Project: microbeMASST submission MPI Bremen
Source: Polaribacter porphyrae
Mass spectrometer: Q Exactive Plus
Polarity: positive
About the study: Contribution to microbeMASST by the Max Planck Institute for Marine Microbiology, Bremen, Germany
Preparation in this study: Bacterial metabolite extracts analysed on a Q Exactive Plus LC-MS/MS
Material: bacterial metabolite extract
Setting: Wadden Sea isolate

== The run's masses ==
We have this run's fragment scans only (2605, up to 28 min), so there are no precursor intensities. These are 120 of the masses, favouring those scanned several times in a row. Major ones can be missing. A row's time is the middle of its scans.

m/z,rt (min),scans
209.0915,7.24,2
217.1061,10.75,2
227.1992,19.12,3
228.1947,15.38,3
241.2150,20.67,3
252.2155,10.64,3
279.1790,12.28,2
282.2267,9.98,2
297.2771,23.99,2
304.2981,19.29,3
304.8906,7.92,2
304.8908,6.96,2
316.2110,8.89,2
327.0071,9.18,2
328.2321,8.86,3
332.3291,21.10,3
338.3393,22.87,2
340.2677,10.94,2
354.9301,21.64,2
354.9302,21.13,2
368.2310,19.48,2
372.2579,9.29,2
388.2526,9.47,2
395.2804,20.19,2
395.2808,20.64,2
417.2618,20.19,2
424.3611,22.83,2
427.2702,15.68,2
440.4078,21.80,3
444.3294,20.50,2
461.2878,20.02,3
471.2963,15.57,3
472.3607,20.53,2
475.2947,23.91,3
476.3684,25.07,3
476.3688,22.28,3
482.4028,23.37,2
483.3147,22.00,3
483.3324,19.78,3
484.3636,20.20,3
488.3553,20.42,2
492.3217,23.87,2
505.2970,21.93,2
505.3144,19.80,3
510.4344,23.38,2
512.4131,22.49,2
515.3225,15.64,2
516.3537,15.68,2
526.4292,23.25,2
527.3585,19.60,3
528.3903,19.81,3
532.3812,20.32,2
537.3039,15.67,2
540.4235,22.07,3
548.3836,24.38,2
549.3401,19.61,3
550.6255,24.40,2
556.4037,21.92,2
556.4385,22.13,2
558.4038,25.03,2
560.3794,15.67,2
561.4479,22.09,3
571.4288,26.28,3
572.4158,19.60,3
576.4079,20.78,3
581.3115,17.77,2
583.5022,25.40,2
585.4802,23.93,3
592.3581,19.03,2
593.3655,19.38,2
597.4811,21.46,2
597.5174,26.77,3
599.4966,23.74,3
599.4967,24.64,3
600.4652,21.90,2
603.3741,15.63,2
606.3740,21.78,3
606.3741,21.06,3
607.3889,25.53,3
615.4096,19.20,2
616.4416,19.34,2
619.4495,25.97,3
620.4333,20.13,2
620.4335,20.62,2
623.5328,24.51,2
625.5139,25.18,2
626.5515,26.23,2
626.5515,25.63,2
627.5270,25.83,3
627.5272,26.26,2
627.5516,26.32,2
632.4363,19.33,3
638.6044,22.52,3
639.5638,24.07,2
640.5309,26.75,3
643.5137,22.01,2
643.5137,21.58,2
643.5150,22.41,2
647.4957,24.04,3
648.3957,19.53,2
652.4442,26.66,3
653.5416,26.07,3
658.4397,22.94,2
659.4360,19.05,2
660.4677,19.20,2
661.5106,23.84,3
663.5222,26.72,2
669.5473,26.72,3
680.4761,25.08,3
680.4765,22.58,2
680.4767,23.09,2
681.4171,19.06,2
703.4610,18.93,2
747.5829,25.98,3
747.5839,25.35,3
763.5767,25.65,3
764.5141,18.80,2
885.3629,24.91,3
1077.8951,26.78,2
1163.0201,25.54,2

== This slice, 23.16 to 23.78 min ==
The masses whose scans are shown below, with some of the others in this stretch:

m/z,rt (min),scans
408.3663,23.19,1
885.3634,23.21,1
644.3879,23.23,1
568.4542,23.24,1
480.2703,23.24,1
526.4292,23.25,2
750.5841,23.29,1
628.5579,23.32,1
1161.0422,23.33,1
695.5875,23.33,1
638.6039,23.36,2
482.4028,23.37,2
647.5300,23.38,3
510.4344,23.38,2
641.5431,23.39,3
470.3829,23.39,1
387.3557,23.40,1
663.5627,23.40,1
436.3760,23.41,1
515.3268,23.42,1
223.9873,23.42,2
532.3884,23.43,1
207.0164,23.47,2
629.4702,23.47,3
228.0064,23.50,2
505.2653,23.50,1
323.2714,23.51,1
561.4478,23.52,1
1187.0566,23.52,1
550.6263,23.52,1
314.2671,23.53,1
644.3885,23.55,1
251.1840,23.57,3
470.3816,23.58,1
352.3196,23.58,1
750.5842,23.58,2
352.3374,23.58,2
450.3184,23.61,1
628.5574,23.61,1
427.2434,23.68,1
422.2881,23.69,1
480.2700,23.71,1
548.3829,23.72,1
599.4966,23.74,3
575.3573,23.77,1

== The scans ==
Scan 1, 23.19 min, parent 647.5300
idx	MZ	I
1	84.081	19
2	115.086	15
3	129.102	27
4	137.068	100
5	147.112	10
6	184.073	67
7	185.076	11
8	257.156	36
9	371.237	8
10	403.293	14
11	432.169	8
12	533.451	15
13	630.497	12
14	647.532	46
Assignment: Fragments with one fitting formula: 147.112 C6H15N2O2+, 129.102 C6H13N2O+, 115.086 C5H11N2O+, 84.081 C5H10N+. No formula scored well. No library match.

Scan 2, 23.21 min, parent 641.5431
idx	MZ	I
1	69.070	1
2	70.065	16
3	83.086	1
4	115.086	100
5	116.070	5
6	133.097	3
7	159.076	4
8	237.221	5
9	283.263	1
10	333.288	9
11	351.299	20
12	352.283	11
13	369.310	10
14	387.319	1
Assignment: C37H73N2O6+; most likely C37H72N2O6 as [M+H]+. No structure assigned. Likely class: Carboxylic acids and derivatives.
Chance of each structure for C37H72N2O6 [M+H]+: CCCCCCCCCCCCCC(O)CC(=O)OC(CCCCCCCCCCCCC)CC(=O)NC(CCCN)C(=O)O (in silico) 0.12; CC(C)CCCCCCCCCCC(O)CC(=O)OC(CCCCCCCCCCC(C)C)CC(=O)NC(CCCN)C(=O)O (in silico) 0.05; not listed 0.83

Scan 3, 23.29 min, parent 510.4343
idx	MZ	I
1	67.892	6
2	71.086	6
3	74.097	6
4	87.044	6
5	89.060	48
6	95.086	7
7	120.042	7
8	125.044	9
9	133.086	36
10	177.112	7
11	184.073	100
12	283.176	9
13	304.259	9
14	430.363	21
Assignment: Fragments with one fitting formula: 133.086 C6H13O3+, 95.086 C7H11+, 89.060 C4H9O2+, 87.044 C4H7O2+, 74.097 C4H12N+. No formula scored well. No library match.

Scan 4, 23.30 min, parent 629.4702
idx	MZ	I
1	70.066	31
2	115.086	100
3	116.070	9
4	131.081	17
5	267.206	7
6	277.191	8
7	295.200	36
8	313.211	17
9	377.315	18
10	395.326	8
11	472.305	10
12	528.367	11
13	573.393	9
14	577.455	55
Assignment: Tentative composition C34H65N2O8+. Likely class: Carboxylic acids and derivatives.

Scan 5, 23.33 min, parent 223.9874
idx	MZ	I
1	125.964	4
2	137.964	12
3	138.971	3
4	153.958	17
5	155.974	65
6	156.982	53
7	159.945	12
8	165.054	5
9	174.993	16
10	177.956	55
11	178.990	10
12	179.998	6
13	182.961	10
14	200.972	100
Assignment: Reads as inorganic or metal-containing ion.

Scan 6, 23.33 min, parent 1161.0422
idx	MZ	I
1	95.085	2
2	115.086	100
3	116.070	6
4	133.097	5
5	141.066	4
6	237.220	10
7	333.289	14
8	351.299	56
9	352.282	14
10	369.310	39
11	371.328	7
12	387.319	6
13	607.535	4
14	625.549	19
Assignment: Fragments with one fitting formula: 116.070 C5H10NO2+, 115.086 C5H11N2O+. No formula scored well. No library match.

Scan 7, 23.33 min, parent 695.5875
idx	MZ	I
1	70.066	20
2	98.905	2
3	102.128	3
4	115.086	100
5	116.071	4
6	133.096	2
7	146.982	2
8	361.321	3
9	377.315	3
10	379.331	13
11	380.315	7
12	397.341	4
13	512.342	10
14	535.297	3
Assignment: Tentative composition C41H79N2O6+.

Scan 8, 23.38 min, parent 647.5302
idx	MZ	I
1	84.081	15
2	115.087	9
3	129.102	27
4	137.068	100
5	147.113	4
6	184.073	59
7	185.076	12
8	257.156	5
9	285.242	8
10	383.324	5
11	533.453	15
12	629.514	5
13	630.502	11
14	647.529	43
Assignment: Fragments with one fitting formula: 129.102 C6H13N2O+, 115.087 C5H11N2O+, 84.081 C5H10N+. Formula candidates: C37H72N2NaO5+, score 0.24. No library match.

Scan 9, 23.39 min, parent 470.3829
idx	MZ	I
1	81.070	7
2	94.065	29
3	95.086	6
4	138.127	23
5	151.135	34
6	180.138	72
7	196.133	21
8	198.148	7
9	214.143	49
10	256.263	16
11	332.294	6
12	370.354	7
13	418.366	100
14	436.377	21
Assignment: Tentative composition C27H52NO5+.

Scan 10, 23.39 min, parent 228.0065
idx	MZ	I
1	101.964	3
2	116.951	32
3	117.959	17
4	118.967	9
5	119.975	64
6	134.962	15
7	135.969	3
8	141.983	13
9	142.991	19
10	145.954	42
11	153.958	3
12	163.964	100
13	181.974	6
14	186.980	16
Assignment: Reads as inorganic or metal-containing ion.

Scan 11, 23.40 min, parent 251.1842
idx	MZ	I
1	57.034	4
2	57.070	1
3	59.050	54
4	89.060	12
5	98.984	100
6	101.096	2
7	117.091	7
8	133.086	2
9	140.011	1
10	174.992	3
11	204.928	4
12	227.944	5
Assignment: Ion formula C12H27O5+; adduct and structure open. Much of the strong signal is not assigned to this ion.

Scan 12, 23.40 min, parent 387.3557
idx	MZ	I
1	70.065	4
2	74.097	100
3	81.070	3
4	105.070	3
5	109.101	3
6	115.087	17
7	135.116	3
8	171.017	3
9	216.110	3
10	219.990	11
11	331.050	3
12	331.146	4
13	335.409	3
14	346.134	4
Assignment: Tentative composition C22H47N2O3+.

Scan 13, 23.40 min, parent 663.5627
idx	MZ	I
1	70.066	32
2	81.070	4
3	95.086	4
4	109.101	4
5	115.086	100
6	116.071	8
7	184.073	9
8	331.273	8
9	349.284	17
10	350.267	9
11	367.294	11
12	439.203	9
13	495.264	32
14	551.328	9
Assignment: Tentatively CCCCCCC=CC(CCCCCCC(=O)NC(CCCN)C(=O)O)OC(=O)CCCCCCCC=CCCCCCCCCC or a related isomer (C40H74N2O5, [M+H]+).
Chance of each structure for C40H74N2O5 [M+H]+: CCCCCCC=CC(CCCCCCC(=O)NC(CCCN)C(=O)O)OC(=O)CCCCCCCC=CCCCCCCCCC 0.41; CCCC=CCC=CCCCCCCCC(=O)OC(CCCCCCCCCC)CCCCCCCC(=O)NC(CCCN)C(=O)O 0.03; CCCCCCC=CCC=CCCCCCCCCCC(=O)OC(CCCCCC)CCCCCCC(=O)NC(CCCN)C(=O)O 0.03; not listed 0.53

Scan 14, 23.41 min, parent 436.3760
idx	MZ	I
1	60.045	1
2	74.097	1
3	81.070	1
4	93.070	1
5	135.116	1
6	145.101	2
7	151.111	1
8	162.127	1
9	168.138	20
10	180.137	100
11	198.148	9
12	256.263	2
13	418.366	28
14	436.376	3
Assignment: Neutral losses: H2O to 418.366. Tentative composition C27H50NO3+.

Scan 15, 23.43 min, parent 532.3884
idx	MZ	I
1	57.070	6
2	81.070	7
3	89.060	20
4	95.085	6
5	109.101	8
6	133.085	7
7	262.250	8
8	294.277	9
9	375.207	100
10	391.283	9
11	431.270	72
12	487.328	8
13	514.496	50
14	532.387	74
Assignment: Fragments with one fitting formula: 109.101 C8H13+, 95.085 C7H11+, 89.060 C4H9O2+, 81.070 C6H9+. No formula scored well. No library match.

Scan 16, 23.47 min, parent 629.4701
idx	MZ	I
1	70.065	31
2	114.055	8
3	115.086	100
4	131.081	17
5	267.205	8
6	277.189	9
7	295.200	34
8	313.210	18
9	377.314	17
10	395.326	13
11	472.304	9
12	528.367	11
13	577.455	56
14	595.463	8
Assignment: Tentative composition C34H65N2O8+. Likely class: Carboxylic acids and derivatives.

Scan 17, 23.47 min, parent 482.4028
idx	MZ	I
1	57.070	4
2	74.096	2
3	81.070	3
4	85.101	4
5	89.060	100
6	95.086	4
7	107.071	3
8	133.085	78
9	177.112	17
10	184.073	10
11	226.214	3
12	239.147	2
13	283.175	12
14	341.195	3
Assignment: C25H56NO7+; most likely C25H52O7 as [M+NH4]+. No structure assigned. Likely class: Organooxygen compounds.
Chance of each structure for C25H52O7 [M+NH4]+: CCCCCCCCCCCCCOCCOCCOCCOCCOCCOCCO 0.21; CCCCCCCCCCCC(C)OCCOCCOCCOCCOCCOCCO (in silico) 0.12; CC(C)CCCCCCCCCCOCCOCCOCCOCCOCCOCCO 0.03; not listed 0.64

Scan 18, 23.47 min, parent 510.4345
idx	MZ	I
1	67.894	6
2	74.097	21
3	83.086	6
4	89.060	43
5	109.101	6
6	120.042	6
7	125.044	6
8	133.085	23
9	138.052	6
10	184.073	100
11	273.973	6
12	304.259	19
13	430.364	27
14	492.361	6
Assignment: Fragments with one fitting formula: 133.085 C6H13O3+, 109.101 C8H13+, 89.060 C4H9O2+, 83.086 C6H11+, 74.097 C4H12N+. No formula scored well. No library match.

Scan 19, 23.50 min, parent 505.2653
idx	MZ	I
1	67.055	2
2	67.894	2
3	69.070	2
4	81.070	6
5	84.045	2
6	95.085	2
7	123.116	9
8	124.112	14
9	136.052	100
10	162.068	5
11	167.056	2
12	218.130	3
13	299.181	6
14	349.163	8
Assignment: Fragments with one fitting formula: 124.112 C8H14N+, 123.116 C9H15+, 81.070 C6H9+. Formula candidates: C23H42N2O8P+, score 0.09. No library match.

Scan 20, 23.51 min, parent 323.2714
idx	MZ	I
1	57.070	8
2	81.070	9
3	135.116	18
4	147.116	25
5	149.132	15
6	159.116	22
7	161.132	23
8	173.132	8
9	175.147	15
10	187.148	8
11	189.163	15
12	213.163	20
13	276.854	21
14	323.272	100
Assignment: Tentative composition C24H35+.

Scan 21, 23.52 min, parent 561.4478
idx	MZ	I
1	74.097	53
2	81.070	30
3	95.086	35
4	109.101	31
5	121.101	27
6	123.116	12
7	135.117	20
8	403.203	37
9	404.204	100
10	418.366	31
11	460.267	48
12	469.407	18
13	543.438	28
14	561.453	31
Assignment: Neutral losses: H2O to 543.438. Tentative composition C35H61O5+.

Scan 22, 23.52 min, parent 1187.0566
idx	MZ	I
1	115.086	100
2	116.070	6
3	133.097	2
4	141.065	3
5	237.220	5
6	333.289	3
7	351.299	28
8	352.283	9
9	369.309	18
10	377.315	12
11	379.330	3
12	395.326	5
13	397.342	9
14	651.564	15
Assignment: Fragments with one fitting formula: 116.070 C5H10NO2+, 115.086 C5H11N2O+. No formula scored well. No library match.

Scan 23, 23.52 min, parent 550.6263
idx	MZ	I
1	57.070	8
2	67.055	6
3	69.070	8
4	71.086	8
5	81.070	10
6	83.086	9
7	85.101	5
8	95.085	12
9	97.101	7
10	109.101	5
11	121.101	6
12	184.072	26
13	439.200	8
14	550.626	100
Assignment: Fragments with one fitting formula: 95.085 C7H11+, 83.086 C6H11+, 81.070 C6H9+, 71.086 C5H11+, 69.070 C5H9+. No formula scored well. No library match.

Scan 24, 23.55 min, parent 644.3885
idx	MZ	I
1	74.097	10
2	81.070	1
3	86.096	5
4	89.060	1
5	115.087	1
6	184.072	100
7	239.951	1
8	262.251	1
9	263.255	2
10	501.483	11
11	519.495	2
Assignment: Tentative composition C31H60NNaO9P+. Likely class: Glycerophospholipids. This ion alone may not settle the call.

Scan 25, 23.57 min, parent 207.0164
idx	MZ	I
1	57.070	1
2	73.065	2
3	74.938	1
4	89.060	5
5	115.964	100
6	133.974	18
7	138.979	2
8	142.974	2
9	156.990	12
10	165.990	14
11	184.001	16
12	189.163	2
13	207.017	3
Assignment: Reads as inorganic or metal-containing ion.

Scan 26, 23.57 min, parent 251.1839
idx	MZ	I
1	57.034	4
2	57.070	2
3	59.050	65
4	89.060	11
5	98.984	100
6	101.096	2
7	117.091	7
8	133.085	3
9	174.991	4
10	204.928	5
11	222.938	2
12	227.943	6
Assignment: Ion formula C12H27O5+; adduct and structure open. Much of the strong signal is not assigned to this ion.

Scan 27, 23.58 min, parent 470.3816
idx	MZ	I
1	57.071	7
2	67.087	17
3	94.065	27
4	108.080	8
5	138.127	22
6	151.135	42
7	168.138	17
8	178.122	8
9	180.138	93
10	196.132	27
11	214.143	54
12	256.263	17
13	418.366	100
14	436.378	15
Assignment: Tentative composition C27H52NO5+.

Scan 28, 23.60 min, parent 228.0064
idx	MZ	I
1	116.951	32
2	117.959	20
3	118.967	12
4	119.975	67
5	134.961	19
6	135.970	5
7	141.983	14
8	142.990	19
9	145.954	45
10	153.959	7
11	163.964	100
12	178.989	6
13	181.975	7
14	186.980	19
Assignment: Reads as inorganic or metal-containing ion.

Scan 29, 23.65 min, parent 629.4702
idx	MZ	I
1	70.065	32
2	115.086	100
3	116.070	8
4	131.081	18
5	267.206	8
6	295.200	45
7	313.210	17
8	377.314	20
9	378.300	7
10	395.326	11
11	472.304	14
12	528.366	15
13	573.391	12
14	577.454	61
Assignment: Tentative composition C34H65N2O8+. Likely class: Carboxylic acids and derivatives.

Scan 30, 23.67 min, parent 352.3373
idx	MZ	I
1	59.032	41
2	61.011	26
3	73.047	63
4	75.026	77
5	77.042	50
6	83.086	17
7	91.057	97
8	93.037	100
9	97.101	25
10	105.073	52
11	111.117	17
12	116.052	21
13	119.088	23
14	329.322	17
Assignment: Fragments with one fitting formula: 111.117 C8H15+, 97.101 C7H13+, 83.086 C6H11+. No formula scored well. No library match.

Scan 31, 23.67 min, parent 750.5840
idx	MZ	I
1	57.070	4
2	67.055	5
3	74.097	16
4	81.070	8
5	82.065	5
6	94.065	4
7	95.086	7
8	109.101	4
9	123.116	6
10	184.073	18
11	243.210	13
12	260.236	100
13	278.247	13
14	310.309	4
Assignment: Ion formula C44H80NO8+; adduct and structure open. Likely class: Sphingolipids.

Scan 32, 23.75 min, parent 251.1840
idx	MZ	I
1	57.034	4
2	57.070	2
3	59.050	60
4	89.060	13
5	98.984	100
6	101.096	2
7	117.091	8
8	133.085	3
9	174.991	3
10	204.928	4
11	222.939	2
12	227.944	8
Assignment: Ion formula C12H27O5+; adduct and structure open. Much of the strong signal is not assigned to this ion.

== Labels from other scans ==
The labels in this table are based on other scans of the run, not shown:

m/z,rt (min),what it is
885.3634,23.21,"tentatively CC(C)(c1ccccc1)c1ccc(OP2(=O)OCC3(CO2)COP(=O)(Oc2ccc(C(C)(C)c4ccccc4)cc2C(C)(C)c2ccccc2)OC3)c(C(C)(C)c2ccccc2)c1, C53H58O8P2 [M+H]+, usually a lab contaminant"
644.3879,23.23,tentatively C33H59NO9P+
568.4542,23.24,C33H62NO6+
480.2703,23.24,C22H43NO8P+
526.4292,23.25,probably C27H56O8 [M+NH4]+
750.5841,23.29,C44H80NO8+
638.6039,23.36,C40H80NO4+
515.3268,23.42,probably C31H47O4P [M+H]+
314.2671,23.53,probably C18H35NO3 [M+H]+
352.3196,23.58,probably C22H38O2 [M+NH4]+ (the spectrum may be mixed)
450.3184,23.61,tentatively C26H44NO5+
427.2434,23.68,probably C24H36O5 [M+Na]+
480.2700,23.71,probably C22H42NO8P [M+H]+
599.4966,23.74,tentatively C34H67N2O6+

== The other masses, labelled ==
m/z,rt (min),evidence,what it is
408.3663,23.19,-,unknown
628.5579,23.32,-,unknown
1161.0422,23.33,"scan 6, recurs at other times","unknown (perhaps background, or a peak's tail)"
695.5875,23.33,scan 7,tentatively C41H79N2O6+
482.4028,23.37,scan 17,probably C25H52O7 [M+NH4]+
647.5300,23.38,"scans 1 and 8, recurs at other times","unknown (perhaps background, or a peak's tail)"
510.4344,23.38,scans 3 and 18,unknown
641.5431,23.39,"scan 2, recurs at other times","probably C37H72N2O6 [M+H]+ (perhaps background, or a peak's tail)"
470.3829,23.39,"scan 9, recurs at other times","tentatively C27H52NO5+ (perhaps background, or a peak's tail)"
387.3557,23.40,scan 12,tentatively C22H47N2O3+
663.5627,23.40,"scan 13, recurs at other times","tentatively CCCCCCC=CC(CCCCCCC(=O)NC(CCCN)C(=O)O)OC(=O)CCCCCCCC=CCCCCCCCCC or an isomer, C40H74N2O5 [M+H]+ (perhaps background, or a peak's tail)"
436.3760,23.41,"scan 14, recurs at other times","tentatively C27H50NO3+ (perhaps background, or a peak's tail)"
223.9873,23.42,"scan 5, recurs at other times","probably an inorganic or metal-containing ion (perhaps background, or a peak's tail)"
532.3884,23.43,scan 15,unknown
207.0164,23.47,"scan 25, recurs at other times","probably an inorganic or metal-containing ion (perhaps background, or a peak's tail)"
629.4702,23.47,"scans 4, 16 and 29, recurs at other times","tentatively C34H65N2O8+ (perhaps background, or a peak's tail)"
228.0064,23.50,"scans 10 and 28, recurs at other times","probably an inorganic or metal-containing ion (perhaps background, or a peak's tail)"
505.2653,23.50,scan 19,unknown
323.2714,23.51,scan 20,tentatively C24H35+
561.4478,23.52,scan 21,tentatively C35H61O5+
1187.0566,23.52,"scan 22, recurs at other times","unknown (perhaps background, or a peak's tail)"
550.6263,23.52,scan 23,unknown
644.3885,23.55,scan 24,tentatively C31H60NNaO9P+
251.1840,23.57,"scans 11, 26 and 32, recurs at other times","probably C12H27O5+ (the spectrum may be mixed) (perhaps background, or a peak's tail)"
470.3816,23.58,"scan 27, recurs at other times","tentatively C27H52NO5+ (perhaps background, or a peak's tail)"
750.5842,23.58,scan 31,C44H80NO8+
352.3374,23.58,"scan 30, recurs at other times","unknown (perhaps background, or a peak's tail)"
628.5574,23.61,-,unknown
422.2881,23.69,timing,probably [M+NH4]+ of the molecule that gives 427.2434 (C24H36O5)
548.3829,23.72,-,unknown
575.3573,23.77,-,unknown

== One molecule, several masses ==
- At 23.68 min, 2 masses probably come from one molecule, C24H36O5: 427.2434 [M+Na]+ and 422.2881 [M+NH4]+.